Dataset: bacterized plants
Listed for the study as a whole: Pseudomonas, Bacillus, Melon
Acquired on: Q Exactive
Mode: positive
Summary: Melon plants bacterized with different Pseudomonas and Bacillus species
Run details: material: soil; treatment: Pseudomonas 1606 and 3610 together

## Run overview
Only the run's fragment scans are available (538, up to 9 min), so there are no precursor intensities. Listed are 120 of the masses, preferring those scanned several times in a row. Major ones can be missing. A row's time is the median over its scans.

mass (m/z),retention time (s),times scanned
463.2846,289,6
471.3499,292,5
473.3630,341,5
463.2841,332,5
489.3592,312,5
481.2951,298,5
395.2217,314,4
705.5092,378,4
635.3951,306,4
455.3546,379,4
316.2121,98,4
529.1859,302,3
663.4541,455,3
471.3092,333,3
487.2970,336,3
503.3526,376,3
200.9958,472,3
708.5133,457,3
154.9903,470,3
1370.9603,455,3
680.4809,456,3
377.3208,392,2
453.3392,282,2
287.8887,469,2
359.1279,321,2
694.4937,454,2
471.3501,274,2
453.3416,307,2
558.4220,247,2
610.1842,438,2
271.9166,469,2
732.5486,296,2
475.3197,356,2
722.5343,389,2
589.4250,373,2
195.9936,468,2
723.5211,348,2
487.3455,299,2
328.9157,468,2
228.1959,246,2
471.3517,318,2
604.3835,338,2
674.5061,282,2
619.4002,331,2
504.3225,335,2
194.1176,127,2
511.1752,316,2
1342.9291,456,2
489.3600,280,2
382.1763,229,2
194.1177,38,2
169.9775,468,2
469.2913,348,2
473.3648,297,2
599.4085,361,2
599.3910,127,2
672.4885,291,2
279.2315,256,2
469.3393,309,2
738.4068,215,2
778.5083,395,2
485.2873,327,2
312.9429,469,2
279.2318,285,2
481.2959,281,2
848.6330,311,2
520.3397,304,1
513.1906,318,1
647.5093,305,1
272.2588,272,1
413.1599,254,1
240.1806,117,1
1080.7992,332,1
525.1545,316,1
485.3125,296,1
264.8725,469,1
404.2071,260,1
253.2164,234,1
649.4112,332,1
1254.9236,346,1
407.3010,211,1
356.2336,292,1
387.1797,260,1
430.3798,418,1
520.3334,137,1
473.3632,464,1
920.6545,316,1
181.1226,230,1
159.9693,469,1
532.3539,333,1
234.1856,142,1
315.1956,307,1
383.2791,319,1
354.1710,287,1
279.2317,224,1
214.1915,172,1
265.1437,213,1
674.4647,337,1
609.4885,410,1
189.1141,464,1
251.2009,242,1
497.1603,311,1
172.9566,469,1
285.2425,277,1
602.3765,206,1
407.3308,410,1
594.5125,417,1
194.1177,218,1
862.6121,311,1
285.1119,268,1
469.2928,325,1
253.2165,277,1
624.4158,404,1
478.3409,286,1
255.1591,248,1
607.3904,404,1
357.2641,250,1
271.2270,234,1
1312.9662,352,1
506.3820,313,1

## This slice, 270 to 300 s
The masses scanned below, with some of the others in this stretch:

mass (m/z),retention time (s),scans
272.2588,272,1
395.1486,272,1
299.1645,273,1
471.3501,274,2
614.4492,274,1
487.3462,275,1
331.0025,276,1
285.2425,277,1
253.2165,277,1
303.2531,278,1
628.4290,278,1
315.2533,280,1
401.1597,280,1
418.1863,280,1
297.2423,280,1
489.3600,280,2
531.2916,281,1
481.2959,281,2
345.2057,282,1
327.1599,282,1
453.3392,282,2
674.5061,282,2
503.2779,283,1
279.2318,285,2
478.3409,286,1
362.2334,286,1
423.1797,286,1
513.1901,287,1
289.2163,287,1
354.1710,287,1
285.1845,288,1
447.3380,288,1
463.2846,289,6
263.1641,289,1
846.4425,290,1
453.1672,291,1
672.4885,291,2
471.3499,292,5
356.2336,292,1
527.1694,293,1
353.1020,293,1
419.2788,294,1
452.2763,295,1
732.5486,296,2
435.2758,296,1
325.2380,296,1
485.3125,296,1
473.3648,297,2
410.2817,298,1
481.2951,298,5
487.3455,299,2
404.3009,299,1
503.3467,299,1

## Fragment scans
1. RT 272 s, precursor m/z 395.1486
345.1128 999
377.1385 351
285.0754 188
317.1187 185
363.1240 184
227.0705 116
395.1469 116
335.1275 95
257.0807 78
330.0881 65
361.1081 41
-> Likely formula C23H22O6 ([M+H]+, ion C23H23O6+). Estimated probability 0.71.
Fragment ions: 227.0705: C14H11O3+ loss of C9H12O3; 257.0807: C15H13O4+ loss of C8H10O2; 285.0754: C16H13O5+ loss of C7H10O; 317.1187: C21H17O3+ loss of C2H6O3; 335.1275: C21H19O4+ loss of C2H4O2; 345.1128: C22H17O4+; 361.1081: C22H17O5+; 363.1240: C22H19O5+ loss of CH4O; 377.1385: C23H21O5+ loss of H2O; 395.1469: C23H23O6+ precursor
Candidates for C23H22O6 [M+H]+, with the chance of each: 9-(2,6-dimethoxyphenyl)-1,8-dimethoxyxanthen-9-ol, COc1cccc(OC)c1C1(O)c2c(OC)cccc2Oc2cccc(OC)c21, p=13%; COC1=CC(=C(c2ccccc2)c2cc(CO)c(O)c(OC)c2)C=C(OC)C1=O, p=6%; something else, p=81%

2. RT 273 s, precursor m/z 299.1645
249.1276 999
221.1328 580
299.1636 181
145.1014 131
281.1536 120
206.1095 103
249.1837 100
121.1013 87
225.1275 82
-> Composition C19H23O3+; not identified further. Estimated probability 0.99.
Fragment ions: 145.1014: C11H13+ loss of C8H10O3; 206.1095: C16H14+•; 221.1328: C17H17+ loss of C2H6O3; 225.1275: C16H17O+ loss of C3H6O2; 249.1276: C18H17O+; 281.1536: C19H21O2+ loss of H2O; 299.1636: C19H23O3+ precursor

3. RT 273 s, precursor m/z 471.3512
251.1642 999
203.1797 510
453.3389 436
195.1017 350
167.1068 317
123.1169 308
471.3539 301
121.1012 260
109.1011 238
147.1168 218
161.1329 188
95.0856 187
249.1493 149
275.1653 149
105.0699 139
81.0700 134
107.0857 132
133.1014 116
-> Composition C30H47O4+; not identified further. Estimated probability 1.00.
Fragment ions: 81.0700: C6H9+; 95.0856: C7H11+; 105.0699: C8H9+; 107.0857: C8H11+; 109.1011: C8H13+; 123.1169: C9H15+; 133.1014: C10H13+; 147.1168: C11H15+; 161.1329: C12H17+; 167.1068: C10H15O2+; 195.1017: C11H15O3+; 203.1797: C15H23+; 249.1493: C15H21O3+; 251.1642: C15H23O3+; 275.1653: C17H23O3+ loss of C13H24O; 453.3389: C30H45O3+ loss of H2O

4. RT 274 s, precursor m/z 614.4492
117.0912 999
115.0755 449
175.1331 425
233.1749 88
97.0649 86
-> Likely formula C30H60O11 ([M+NH4]+, ion C30H64NO11+). Estimated probability 0.94. Likely class: Organooxygen compounds.
Fragment ions: 97.0649: C6H9O+; 115.0755: C6H11O2+; 117.0912: C6H13O2+; 175.1331: C9H19O3+; 233.1749: C12H25O4+
Candidates for C30H60O11 [M+NH4]+, with the chance of each: CC(O)COC(C)COC(C)COC(C)COC(C)COC(C)COC(C)COC(C)COC(C)COCC1CO1 (in silico), p=14%; CC(CO)OCC(C)OCC(C)OCC(C)OCC(C)OCC(C)OCC(C)OCC(C)OCC(C)OCC1CO1 (in silico), p=3%; something else, p=83%

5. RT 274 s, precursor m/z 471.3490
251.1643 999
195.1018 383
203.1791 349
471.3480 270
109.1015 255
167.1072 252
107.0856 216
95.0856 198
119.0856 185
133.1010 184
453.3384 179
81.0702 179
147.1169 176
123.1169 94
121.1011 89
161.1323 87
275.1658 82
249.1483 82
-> Composition C30H47O4+; not identified further. Estimated probability 1.00.
Fragment ions: 81.0702: C6H9+; 95.0856: C7H11+; 107.0856: C8H11+; 109.1015: C8H13+; 119.0856: C9H11+; 123.1169: C9H15+; 133.1010: C10H13+; 147.1169: C11H15+; 161.1323: C12H17+; 167.1072: C10H15O2+; 195.1018: C11H15O3+; 203.1791: C15H23+; 249.1483: C15H21O3+; 251.1643: C15H23O3+; 275.1658: C17H23O3+ loss of C13H24O; 453.3384: C30H45O3+ loss of H2O; 471.3480: C30H47O4+ precursor

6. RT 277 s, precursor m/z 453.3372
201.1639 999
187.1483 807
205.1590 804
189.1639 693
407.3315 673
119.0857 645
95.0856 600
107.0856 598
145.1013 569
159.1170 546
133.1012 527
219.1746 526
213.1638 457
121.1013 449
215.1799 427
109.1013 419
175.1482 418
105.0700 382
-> Composition C30H45O3+; not identified further. Estimated probability 1.00. Likely class: Prenol lipids.
Fragment ions: 95.0856: C7H11+; 105.0700: C8H9+; 107.0856: C8H11+; 109.1013: C8H13+; 119.0857: C9H11+; 133.1012: C10H13+; 145.1013: C11H13+; 159.1170: C12H15+; 175.1482: C13H19+; 187.1483: C14H19+; 189.1639: C14H21+; 201.1639: C15H21+; 205.1590: C14H21O+; 213.1638: C16H21+; 215.1799: C16H23+; 219.1746: C15H23O+; 407.3315: C29H43O+ loss of CH2O2

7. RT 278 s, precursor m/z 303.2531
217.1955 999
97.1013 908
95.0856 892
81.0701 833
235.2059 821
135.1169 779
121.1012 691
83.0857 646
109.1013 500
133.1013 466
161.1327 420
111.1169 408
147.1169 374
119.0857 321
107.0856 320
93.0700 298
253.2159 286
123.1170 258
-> Likely formula C17H34O4 ([M+H]+, ion C17H35O4+). Estimated probability 0.99. Likely class: Fatty Acyls.
Fragment ions: 81.0701: C6H9+; 83.0857: C6H11+; 93.0700: C7H9+; 95.0856: C7H11+; 97.1013: C7H13+; 107.0856: C8H11+; 109.1013: C8H13+; 111.1169: C8H15+ loss of C9H20O4; 119.0857: C9H11+; 123.1170: C9H15+; 133.1013: C10H13+; 135.1169: C10H15+; 147.1169: C11H15+; 161.1327: C12H17+; 217.1955: C16H25+; 235.2059: C16H27O+; 253.2159: C16H29O2+
Candidates for C17H34O4 [M+H]+, with the chance of each: methyl 10,16-dihydroxyhexadecanoate, COC(=O)CCCCCCCCC(O)CCCCCCO, p=28%; methyl 9,16-dihydroxyhexadecanoate, COC(=O)CCCCCCCC(O)CCCCCCCO, p=14%; methyl 7,16-dihydroxyhexadecanoate, COC(=O)CCCCCC(O)CCCCCCCCCO, p=4%; methyl 8,16-dihydroxyhexadecanoate, COC(=O)CCCCCCC(O)CCCCCCCCO, p=3%; something else, p=51%

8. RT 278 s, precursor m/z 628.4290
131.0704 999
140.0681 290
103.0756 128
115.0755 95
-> Likely formula C30H58O12 ([M+NH4]+, ion C30H62NO12+). Estimated probability 0.75.
Fragment ions: 103.0756: C5H11O2+; 115.0755: C6H11O2+; 131.0704: C6H11O3+

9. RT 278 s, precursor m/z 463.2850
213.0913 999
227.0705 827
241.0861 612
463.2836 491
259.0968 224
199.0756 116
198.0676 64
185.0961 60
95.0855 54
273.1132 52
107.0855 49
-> Composition C30H39O4+; not identified further. Another ion of the same compound would help confirm this. Estimated probability 0.95.
Fragment ions: 95.0855: C7H11+; 107.0855: C8H11+; 185.0961: C13H13O+; 199.0756: C13H11O2+; 213.0913: C14H13O2+; 227.0705: C14H11O3+; 241.0861: C15H13O3+; 259.0968: C15H15O4+; 273.1132: C16H17O4+ loss of C14H22; 463.2836: C30H39O4+ precursor

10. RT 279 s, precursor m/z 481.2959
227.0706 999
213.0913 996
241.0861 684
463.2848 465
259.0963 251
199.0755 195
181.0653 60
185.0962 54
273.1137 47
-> Composition C30H41O5+; not identified further. Estimated probability 0.99.
Fragment ions: 181.0653: C13H9O+; 185.0962: C13H13O+; 199.0755: C13H11O2+; 213.0913: C14H13O2+; 227.0706: C14H11O3+; 241.0861: C15H13O3+; 259.0963: C15H15O4+; 273.1137: C16H17O4+; 463.2848: C30H39O4+ loss of H2O

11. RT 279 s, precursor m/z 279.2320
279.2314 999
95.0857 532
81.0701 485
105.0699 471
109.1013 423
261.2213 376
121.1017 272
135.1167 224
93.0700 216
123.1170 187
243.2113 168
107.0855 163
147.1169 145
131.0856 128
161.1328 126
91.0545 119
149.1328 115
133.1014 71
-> Composition C18H31O2+; not identified further. Estimated probability 1.00. Likely class: Fatty Acyls.
Fragment ions: 81.0701: C6H9+ loss of C12H22O2; 91.0545: C7H7+ loss of C11H24O2; 93.0700: C7H9+ loss of C11H22O2; 95.0857: C7H11+ loss of C11H20O2; 105.0699: C8H9+ loss of C10H22O2; 107.0855: C8H11+ loss of C10H20O2; 109.1013: C8H13+ loss of C10H18O2; 123.1170: C9H15+ loss of C9H16O2; 131.0856: C10H11+; 133.1014: C10H13+ loss of C8H18O2; 135.1167: C10H15+ loss of C8H16O2; 147.1169: C11H15+ loss of C7H16O2; 149.1328: C11H17+ loss of C7H14O2; 161.1328: C12H17+ loss of C6H14O2; 243.2113: C18H27+ loss of 2 H2O; 261.2213: C18H29O+ loss of H2O; 279.2314: C18H31O2+ precursor

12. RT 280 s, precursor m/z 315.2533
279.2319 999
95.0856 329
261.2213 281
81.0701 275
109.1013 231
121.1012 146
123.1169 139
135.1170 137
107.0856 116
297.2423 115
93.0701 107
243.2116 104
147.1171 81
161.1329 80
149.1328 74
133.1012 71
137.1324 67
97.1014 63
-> Likely formula C18H34O4 ([M+H]+, ion C18H35O4+). Estimated probability 0.82.
Fragment ions: 81.0701: C6H9+; 93.0701: C7H9+; 95.0856: C7H11+; 97.1014: C7H13+; 107.0856: C8H11+; 109.1013: C8H13+; 123.1169: C9H15+ loss of C9H20O4; 133.1012: C10H13+; 135.1170: C10H15+; 137.1324: C10H17+ loss of C8H18O4; 147.1171: C11H15+; 149.1328: C11H17+; 161.1329: C12H17+; 243.2116: C18H27+; 261.2213: C18H29O+ loss of 3 H2O; 279.2319: C18H31O2+ loss of 2 H2O; 297.2423: C18H33O3+ loss of H2O
Candidates for C18H34O4 [M+H]+, with the chance of each: 18-hydroxy-(9,10)-epoxy-octadecanoate, O=C(O)CCCCCCCC1OC1CCCCCCCCO, p=10%; something else, p=90%

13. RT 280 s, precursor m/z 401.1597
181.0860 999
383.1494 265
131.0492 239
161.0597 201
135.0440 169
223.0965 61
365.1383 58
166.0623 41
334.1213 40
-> Likely Yatein, COc1cc(CC2C(=O)OCC2Cc2ccc3c(c2)OCO3)cc(OC)c1OC (C22H24O7, [M+H]+). Estimated probability 0.73. Likely class: Furanoid lignans.
Fragment ions: 131.0492: C9H7O+; 135.0440: C8H7O2+ methylenedioxybenzyl or methoxybenzoyl; 161.0597: C10H9O2+; 181.0860: C10H13O3+ from *Cc1cc(OC)c(OC)c(OC)c1; 223.0965: C12H15O4+ loss of C10H10O3; 365.1383: C22H21O5+ loss of 2 H2O; 383.1494: C22H23O6+ loss of H2O
Candidates for C22H24O7 [M+H]+, with the chance of each: Yatein, COc1cc(CC2C(=O)OCC2Cc2ccc3c(c2)OCO3)cc(OC)c1OC, p=73%; something else, p=27%

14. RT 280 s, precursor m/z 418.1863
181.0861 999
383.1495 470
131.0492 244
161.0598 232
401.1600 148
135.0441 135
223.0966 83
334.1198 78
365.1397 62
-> Appears at about the same time as scan 13, and together they fit one molecule, C22H24O7, as [M+H]+ there and [M+NH4]+ here. [M+NH4]+ of C22H24O7; best candidate, uncertain: Yatein, COc1cc(CC2C(=O)OCC2Cc2ccc3c(c2)OCO3)cc(OC)c1OC. Estimated probability 0.63. Likely class: Furanoid lignans.
Fragment ions: 131.0492: C9H7O+; 135.0441: C8H7O2+; 161.0598: C10H9O2+; 181.0861: C10H13O3+; 223.0966: C12H15O4+ loss of C10H13NO3; 365.1397: C22H21O5+ loss of 2 H2O + NH3; 383.1495: C22H23O6+ loss of H2O + NH3; 401.1600: C22H25O7+ loss of NH3
Candidates for C22H24O7 [M+NH4]+, with the chance of each: Yatein, COc1cc(CC2C(=O)OCC2Cc2ccc3c(c2)OCO3)cc(OC)c1OC, p=63%; Isoyatein, COc1cc(CC2COC(=O)C2Cc2ccc3c(c2)OCO3)cc(OC)c1OC, p=8%; something else, p=29%

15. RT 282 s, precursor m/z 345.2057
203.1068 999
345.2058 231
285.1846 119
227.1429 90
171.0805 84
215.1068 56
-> Likely formula C21H28O4 ([M+H]+, ion C21H29O4+). Estimated probability 0.99. Likely class: Prenol lipids.
Fragment ions: 171.0805: C12H11O+ loss of C9H18O3; 203.1068: C13H15O2+ loss of C8H14O2; 215.1068: C14H15O2+ loss of C7H14O2; 227.1429: C16H19O+ loss of C5H10O3; 285.1846: C19H25O2+ loss of C2H4O2; 345.2058: C21H29O4+ precursor
Candidates for C21H28O4 [M+H]+, with the chance of each: Methyl 15-hydroxy-7-oxodehydroabietate, COC(=O)C1(C)CCCC2(C)c3ccc(C(C)(C)O)cc3C(=O)CC12, p=38%; COC(=O)C1(C)CCCC2(C)c3cc(OC)c(C(C)=O)cc3CCC12, p=27%; COC(=O)C1(C)CCCC2(C)c3cc(O)c(C(C)C)cc3C(=O)CC12, p=5%; something else, p=30%

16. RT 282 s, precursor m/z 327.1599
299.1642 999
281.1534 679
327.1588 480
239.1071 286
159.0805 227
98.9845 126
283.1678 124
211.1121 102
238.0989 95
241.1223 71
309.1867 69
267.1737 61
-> Composition C20H23O4+; not identified further. Estimated probability 1.00.
Fragment ions: 159.0805: C11H11O+ loss of C9H12O3; 211.1121: C15H15O+ loss of C5H8O3; 239.1071: C16H15O2+ loss of C4H8O2; 241.1223: C16H17O2+ loss of C4H6O2; 281.1534: C19H21O2+ loss of CH2O2; 283.1678: C19H23O2+ loss of CO2; 299.1642: C19H23O3+ loss of CO; 327.1588: C20H23O4+ precursor

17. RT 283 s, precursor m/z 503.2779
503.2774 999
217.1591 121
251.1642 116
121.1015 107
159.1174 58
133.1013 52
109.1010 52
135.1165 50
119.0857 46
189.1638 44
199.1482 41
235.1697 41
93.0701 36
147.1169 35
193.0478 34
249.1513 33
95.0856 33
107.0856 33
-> Composition C30H40NaO5+; not identified further. Another ion of the same compound would help confirm this. Estimated probability 0.97.
Fragment ions: 93.0701: C7H9+; 95.0856: C7H11+; 107.0856: C8H11+; 109.1010: C8H13+; 119.0857: C9H11+; 133.1013: C10H13+; 135.1165: C10H15+; 147.1169: C11H15+; 159.1174: C12H15+; 189.1638: C14H21+; 193.0478: C8H10NaO4+; 199.1482: C15H19+; 217.1591: C15H21O+; 235.1697: C15H23O2+; 251.1642: C15H23O3+; 503.2774: C30H40NaO5+ precursor

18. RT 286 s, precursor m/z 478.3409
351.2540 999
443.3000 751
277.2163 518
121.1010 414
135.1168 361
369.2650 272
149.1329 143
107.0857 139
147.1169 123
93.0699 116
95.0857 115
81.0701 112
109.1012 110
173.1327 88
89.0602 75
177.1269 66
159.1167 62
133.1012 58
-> Likely formula C24H44O8 ([M+NH4]+, ion C24H48NO8+). Estimated probability 0.98. Likely class: Glycerolipids.
Fragment ions: 81.0701: C6H9+; 89.0602: C4H9O2+; 93.0699: C7H9+; 95.0857: C7H11+; 107.0857: C8H11+; 109.1012: C8H13+; 133.1012: C10H13+; 135.1168: C10H15+; 147.1169: C11H15+; 149.1329: C11H17+; 159.1167: C12H15+; 173.1327: C13H17+; 177.1269: C12H17O+; 351.2540: C21H35O4+; 369.2650: C21H37O5+; 443.3000: C24H43O7+ loss of H2O + NH3
Candidates for C24H44O8 [M+NH4]+, with the chance of each: O=C(CCCCCCCC=CCCCCCCCC(=O)OCC(O)CO)OCC(O)CO (in silico), p=8%; bis(1,3-dihydroxypropan-2-yl) (Z)-octadec-9-enedioate, O=C(CCCCCCCC=CCCCCCCCC(=O)OC(CO)CO)OC(CO)CO, p=7%; something else, p=85%

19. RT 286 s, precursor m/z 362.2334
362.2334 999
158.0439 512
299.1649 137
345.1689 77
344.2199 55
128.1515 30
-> Composition C21H32NO4+; not identified further. Another ion of the same compound would help confirm this. Estimated probability 0.91.
Fragment ions: 158.0439: C6H8NO4+; 299.1649: C19H23O3+; 362.2334: C21H32NO4+ precursor

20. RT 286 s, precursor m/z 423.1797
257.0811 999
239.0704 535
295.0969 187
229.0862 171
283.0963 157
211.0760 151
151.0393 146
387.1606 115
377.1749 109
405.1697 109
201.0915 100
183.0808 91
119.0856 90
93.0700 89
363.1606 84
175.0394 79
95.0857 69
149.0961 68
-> Composition C25H27O6+; not identified further. Estimated probability 0.92.
Fragment ions: 93.0700: C7H9+; 95.0857: C7H11+; 119.0856: C9H11+; 149.0961: C10H13O+; 151.0393: C8H7O3+; 175.0394: C10H7O3+; 183.0808: C13H11O+; 201.0915: C13H13O2+; 211.0760: C14H11O2+; 229.0862: C14H13O3+ loss of C11H14O3; 239.0704: C15H11O3+ loss of C10H16O3; 257.0811: C15H13O4+ loss of C10H14O2; 283.0963: C17H15O4+ loss of C8H12O2; 295.0969: C18H15O4+ loss of C7H12O2; 363.1606: C23H23O4+ loss of C2H4O2; 377.1749: C24H25O4+ loss of CH2O2; 387.1606: C25H23O4+ loss of 2 H2O; 405.1697: C25H25O5+ loss of H2O

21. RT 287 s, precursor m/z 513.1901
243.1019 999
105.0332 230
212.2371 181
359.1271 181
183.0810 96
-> Best ion formula, uncertain: C31H29O7+. Estimated probability 0.61.
Fragment ions: 105.0332: C7H5O+; 183.0810: C13H11O+; 243.1019: C15H15O3+; 359.1271: C23H19O4+ loss of C8H10O3
Candidates for C31H28O7 [M+H]+, with the chance of each: COc1cc(O)c(C(c2ccccc2)c2c(O)c(C)c(O)c3c2OC(c2ccccc2)CC3=O)c(O)c1C, p=39%; something else, p=61%

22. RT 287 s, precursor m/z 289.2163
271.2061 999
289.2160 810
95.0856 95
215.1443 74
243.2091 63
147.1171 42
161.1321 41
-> Ion C19H29O2+; neutral C19H28O2, RDBE 6; structure open.
Fragment ions: 95.0856: C7H11+ loss of C12H18O2; 147.1171: C11H15+ loss of C8H14O2; 161.1321: C12H17+ loss of C7H12O2; 215.1443: C15H19O+ loss of C4H10O; 271.2061: C19H27O+ loss of H2O; 289.2160: C19H29O2+ precursor

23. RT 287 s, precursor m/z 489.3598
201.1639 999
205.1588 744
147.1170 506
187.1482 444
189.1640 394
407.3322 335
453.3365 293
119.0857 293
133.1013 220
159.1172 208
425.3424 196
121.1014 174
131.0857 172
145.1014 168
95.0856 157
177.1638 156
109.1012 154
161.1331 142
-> Level 3: C30H48O5 | [M+H]+ | euscaphic acid or isomer | CC1CCC2(C(=O)O)CCC3(C)C(=CCC4C5(C)CC(O)C(O)C(C)(C)C5CCC43C)C2C1(C)O Could also be arjunic acid (CC1(C)CCC2(C(=O)O)CCC3(C)C(=CCC4C5(C)CC(O)C(O)C(C)(C)C5CCC43C)C2C1O). Belongs to Lipids and lipid-like molecules > Prenol lipids.
Fragment ions: 109.1012: C8H13+; 119.0857: C9H11+; 131.0857: C10H11+; 133.1013: C10H13+; 145.1014: C11H13+; 147.1170: C11H15+; 159.1172: C12H15+; 161.1331: C12H17+; 177.1638: C13H21+; 187.1482: C14H19+; 189.1640: C14H21+; 201.1639: C15H21+; 205.1588: C14H21O+; 407.3322: C29H43O+; 425.3424: C29H45O2+ loss of CH2O2 + H2O; 453.3365: C30H45O3+ loss of 2 H2O

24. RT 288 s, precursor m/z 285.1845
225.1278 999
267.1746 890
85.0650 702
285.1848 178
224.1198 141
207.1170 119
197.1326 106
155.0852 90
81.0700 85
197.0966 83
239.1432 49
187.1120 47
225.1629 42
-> Composition C19H25O2+; not identified further. Estimated probability 1.00.
Fragment ions: 81.0700: C6H9+; 85.0650: C5H9O+; 155.0852: C12H11+ loss of C7H14O2; 187.1120: C13H15O+ loss of C6H10O; 197.0966: C14H13O+ loss of C5H12O; 197.1326: C15H17+ loss of C4H8O2; 207.1170: C16H15+; 224.1198: C16H16O+•; 225.1278: C16H17O+ loss of C3H8O; 225.1629: C17H21+ loss of C2H4O2; 239.1432: C17H19O+ loss of C2H6O; 267.1746: C19H23O+ loss of H2O; 285.1848: C19H25O2+ precursor

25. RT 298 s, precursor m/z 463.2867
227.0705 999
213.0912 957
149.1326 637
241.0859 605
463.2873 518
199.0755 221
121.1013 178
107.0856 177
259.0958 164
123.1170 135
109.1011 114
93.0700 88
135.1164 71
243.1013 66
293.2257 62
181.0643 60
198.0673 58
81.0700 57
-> Candidate ion formulas, none certain: C30H39O4+, score 0.17. By mass alone: 149.1326 C11H17+, 135.1164 C10H15+, 123.1170 C9H15+, 109.1011 C8H13+, 107.0856 C8H11+, 93.0700 C7H9+, 81.0700 C6H9+.

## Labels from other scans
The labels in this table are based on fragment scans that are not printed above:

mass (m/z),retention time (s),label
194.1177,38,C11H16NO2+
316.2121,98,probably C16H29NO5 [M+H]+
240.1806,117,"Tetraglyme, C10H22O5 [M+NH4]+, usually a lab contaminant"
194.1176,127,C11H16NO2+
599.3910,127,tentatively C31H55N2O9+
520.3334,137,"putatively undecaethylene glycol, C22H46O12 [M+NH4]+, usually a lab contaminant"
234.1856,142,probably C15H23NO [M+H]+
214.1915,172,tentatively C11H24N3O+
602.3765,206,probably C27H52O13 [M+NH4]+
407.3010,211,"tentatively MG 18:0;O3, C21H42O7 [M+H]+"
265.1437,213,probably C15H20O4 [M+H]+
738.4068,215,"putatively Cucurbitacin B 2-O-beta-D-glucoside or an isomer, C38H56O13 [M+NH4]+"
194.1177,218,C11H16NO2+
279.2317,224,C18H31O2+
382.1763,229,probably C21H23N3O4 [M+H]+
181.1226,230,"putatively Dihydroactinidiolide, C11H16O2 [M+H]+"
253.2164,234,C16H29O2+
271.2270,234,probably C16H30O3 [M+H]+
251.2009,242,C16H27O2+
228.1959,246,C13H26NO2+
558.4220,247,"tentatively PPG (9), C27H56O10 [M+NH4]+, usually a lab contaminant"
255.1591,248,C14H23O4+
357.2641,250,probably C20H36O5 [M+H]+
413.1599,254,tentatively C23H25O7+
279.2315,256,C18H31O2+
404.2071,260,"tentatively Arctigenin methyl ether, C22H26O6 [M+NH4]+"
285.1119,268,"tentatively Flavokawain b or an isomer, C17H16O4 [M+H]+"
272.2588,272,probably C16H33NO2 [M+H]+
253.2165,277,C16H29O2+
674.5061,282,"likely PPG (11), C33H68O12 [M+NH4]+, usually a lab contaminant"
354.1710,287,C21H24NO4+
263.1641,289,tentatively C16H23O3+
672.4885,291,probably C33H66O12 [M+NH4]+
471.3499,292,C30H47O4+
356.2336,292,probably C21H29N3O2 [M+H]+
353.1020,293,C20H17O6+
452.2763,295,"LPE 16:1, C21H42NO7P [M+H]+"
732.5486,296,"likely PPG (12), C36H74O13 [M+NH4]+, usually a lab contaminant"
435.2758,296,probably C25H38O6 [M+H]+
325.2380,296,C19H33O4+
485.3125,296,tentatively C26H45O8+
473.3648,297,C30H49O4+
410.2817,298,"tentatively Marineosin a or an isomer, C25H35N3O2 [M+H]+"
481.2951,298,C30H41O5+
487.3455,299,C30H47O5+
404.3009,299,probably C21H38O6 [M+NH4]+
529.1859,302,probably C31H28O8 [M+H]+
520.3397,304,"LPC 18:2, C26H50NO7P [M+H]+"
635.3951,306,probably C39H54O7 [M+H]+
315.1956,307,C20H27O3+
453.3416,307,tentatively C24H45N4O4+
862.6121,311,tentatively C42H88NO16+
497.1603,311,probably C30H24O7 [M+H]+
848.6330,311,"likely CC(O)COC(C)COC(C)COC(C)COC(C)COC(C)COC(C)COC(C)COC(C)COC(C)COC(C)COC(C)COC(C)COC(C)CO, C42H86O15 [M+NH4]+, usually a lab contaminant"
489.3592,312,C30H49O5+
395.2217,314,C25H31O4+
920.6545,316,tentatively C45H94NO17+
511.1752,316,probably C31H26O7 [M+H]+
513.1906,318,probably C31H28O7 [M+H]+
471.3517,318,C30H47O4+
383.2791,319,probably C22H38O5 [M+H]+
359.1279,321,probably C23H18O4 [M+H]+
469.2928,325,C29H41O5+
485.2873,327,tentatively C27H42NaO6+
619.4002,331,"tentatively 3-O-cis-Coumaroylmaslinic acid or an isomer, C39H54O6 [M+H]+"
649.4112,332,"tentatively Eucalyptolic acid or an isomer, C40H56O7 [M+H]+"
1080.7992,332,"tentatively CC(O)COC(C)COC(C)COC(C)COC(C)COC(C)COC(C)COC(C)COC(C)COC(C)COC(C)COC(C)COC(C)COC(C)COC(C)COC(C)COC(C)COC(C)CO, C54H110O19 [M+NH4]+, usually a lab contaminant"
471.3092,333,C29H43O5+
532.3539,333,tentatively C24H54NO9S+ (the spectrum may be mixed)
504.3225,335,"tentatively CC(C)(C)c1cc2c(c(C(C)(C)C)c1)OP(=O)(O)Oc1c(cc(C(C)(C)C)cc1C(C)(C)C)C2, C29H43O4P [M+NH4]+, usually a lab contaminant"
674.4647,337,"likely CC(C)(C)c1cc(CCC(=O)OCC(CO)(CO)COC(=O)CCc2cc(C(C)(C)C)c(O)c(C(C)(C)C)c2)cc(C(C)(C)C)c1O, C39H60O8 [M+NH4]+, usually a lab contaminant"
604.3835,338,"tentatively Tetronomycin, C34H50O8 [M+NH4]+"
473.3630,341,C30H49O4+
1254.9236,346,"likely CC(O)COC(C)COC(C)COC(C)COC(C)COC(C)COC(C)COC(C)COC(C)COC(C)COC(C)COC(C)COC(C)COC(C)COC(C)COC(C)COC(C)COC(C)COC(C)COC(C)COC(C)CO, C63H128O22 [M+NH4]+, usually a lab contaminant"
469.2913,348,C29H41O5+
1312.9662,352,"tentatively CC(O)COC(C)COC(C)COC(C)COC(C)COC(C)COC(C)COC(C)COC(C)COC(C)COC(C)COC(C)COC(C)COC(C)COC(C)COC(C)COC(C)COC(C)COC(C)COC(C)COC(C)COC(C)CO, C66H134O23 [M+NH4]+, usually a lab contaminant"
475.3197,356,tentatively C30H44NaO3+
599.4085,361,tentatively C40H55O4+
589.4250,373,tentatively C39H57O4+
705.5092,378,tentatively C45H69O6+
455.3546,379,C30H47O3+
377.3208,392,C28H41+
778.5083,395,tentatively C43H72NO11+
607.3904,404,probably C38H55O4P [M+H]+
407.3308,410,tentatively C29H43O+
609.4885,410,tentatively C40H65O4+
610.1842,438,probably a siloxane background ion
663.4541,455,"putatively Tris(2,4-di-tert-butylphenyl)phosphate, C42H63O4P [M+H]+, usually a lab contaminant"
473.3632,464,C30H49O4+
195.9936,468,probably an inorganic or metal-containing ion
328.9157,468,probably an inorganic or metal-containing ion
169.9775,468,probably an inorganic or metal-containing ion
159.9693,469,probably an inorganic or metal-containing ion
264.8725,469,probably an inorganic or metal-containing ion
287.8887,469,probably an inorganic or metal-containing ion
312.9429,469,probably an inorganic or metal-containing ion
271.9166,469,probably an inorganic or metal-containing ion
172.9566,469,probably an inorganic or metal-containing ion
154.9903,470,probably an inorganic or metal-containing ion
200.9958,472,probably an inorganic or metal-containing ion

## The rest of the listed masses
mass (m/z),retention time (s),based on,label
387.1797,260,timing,probably [M+H]+ of the molecule that gives 404.2071 (tentatively Arctigenin methyl ether)
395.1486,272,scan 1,probably C23H22O6 [M+H]+
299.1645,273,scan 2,C19H23O3+
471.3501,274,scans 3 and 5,C30H47O4+
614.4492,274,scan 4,probably C30H60O11 [M+NH4]+
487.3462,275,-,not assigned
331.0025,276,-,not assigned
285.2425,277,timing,probably [M+H-H2O]+ of the molecule that gives 303.2531 (C17H34O4)
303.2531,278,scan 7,probably C17H34O4 [M+H]+
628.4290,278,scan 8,probably C30H58O12 [M+NH4]+
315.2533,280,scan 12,probably C18H34O4 [M+H]+
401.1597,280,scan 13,"likely Yatein, C22H24O7 [M+H]+"
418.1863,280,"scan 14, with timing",probably [M+NH4]+ of the molecule that gives 401.1597 (likely Yatein)
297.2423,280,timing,probably [M+H-H2O]+ of the molecule that gives 315.2533 (C18H34O4)
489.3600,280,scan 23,"tentatively euscaphic acid or an isomer, C30H48O5 [M+H]+"
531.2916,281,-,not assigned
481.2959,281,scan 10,C30H41O5+
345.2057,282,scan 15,probably C21H28O4 [M+H]+
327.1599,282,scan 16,C20H23O4+
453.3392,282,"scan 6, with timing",probably [M+H-2H2O]+ of the molecule that gives 489.3600 (tentatively euscaphic acid or an isomer)
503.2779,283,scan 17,probably C30H40NaO5+
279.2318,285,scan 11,C18H31O2+
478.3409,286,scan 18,probably C24H44O8 [M+NH4]+
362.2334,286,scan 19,probably C21H32NO4+
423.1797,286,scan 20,C25H27O6+
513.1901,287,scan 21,tentatively C31H29O7+
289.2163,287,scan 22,C19H29O2+
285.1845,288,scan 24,C19H25O2+
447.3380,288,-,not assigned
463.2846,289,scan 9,probably C30H39O4+
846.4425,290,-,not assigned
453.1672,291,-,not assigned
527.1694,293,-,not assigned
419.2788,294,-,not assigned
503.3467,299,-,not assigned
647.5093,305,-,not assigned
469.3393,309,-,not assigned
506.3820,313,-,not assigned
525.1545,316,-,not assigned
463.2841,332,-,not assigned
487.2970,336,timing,"probably [M+H]+ of the molecule that gives 504.3225 (C29H43O4P), usually a lab contaminant"
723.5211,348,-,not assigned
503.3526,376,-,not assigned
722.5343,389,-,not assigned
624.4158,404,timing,probably [M+NH4]+ of the molecule that gives 607.3904 (C38H55O4P)
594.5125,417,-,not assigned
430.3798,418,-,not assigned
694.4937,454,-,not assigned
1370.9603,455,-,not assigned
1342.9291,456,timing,"probably [2M+NH4]+ of the molecule that gives 663.4541 (putatively Tris(2,4-di-tert-butylphenyl)phosphate), usually a lab contaminant"
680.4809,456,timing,"probably [M+NH4]+ of the molecule that gives 663.4541 (putatively Tris(2,4-di-tert-butylphenyl)phosphate), usually a lab contaminant"
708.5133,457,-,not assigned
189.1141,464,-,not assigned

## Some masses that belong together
- At 260 s, 2 masses probably come from one molecule, tentatively Arctigenin methyl ether (C22H26O6): 404.2071 [M+NH4]+ and 387.1797 [M+H]+.
- At 278 s, 2 masses probably come from one molecule, C17H34O4: 303.2531 [M+H]+ and 285.2425 [M+H-H2O]+.
- At 280 s, 2 masses probably come from one molecule, C18H34O4: 315.2533 [M+H]+ and 297.2423 [M+H-H2O]+.
- At 280 s, 2 masses probably come from one molecule, likely Yatein (C22H24O7): 401.1597 [M+H]+ and 418.1863 [M+NH4]+.
- At 280 s, 2 masses probably come from one molecule, tentatively euscaphic acid or an isomer (C30H48O5): 489.3600 [M+H]+ and 453.3392 [M+H-2H2O]+.
- At 335 s, 2 masses probably come from one molecule, tentatively CC(C)(C)c1cc2c(c(C(C)(C)C)c1)OP(=O)(O)Oc1c(cc(C(C)(C)C)cc1C(C)(C)C)C2 (C29H43O4P), usually a lab contaminant: 504.3225 [M+NH4]+ and 487.2970 [M+H]+.
- At 404 s, 2 masses probably come from one molecule, C38H55O4P: 607.3904 [M+H]+ and 624.4158 [M+NH4]+.
- At 455 s, 3 masses probably come from one molecule, putatively Tris(2,4-di-tert-butylphenyl)phosphate (C42H63O4P), usually a lab contaminant: 663.4541 [M+H]+, 680.4809 [M+NH4]+ and 1342.9291 [2M+NH4]+.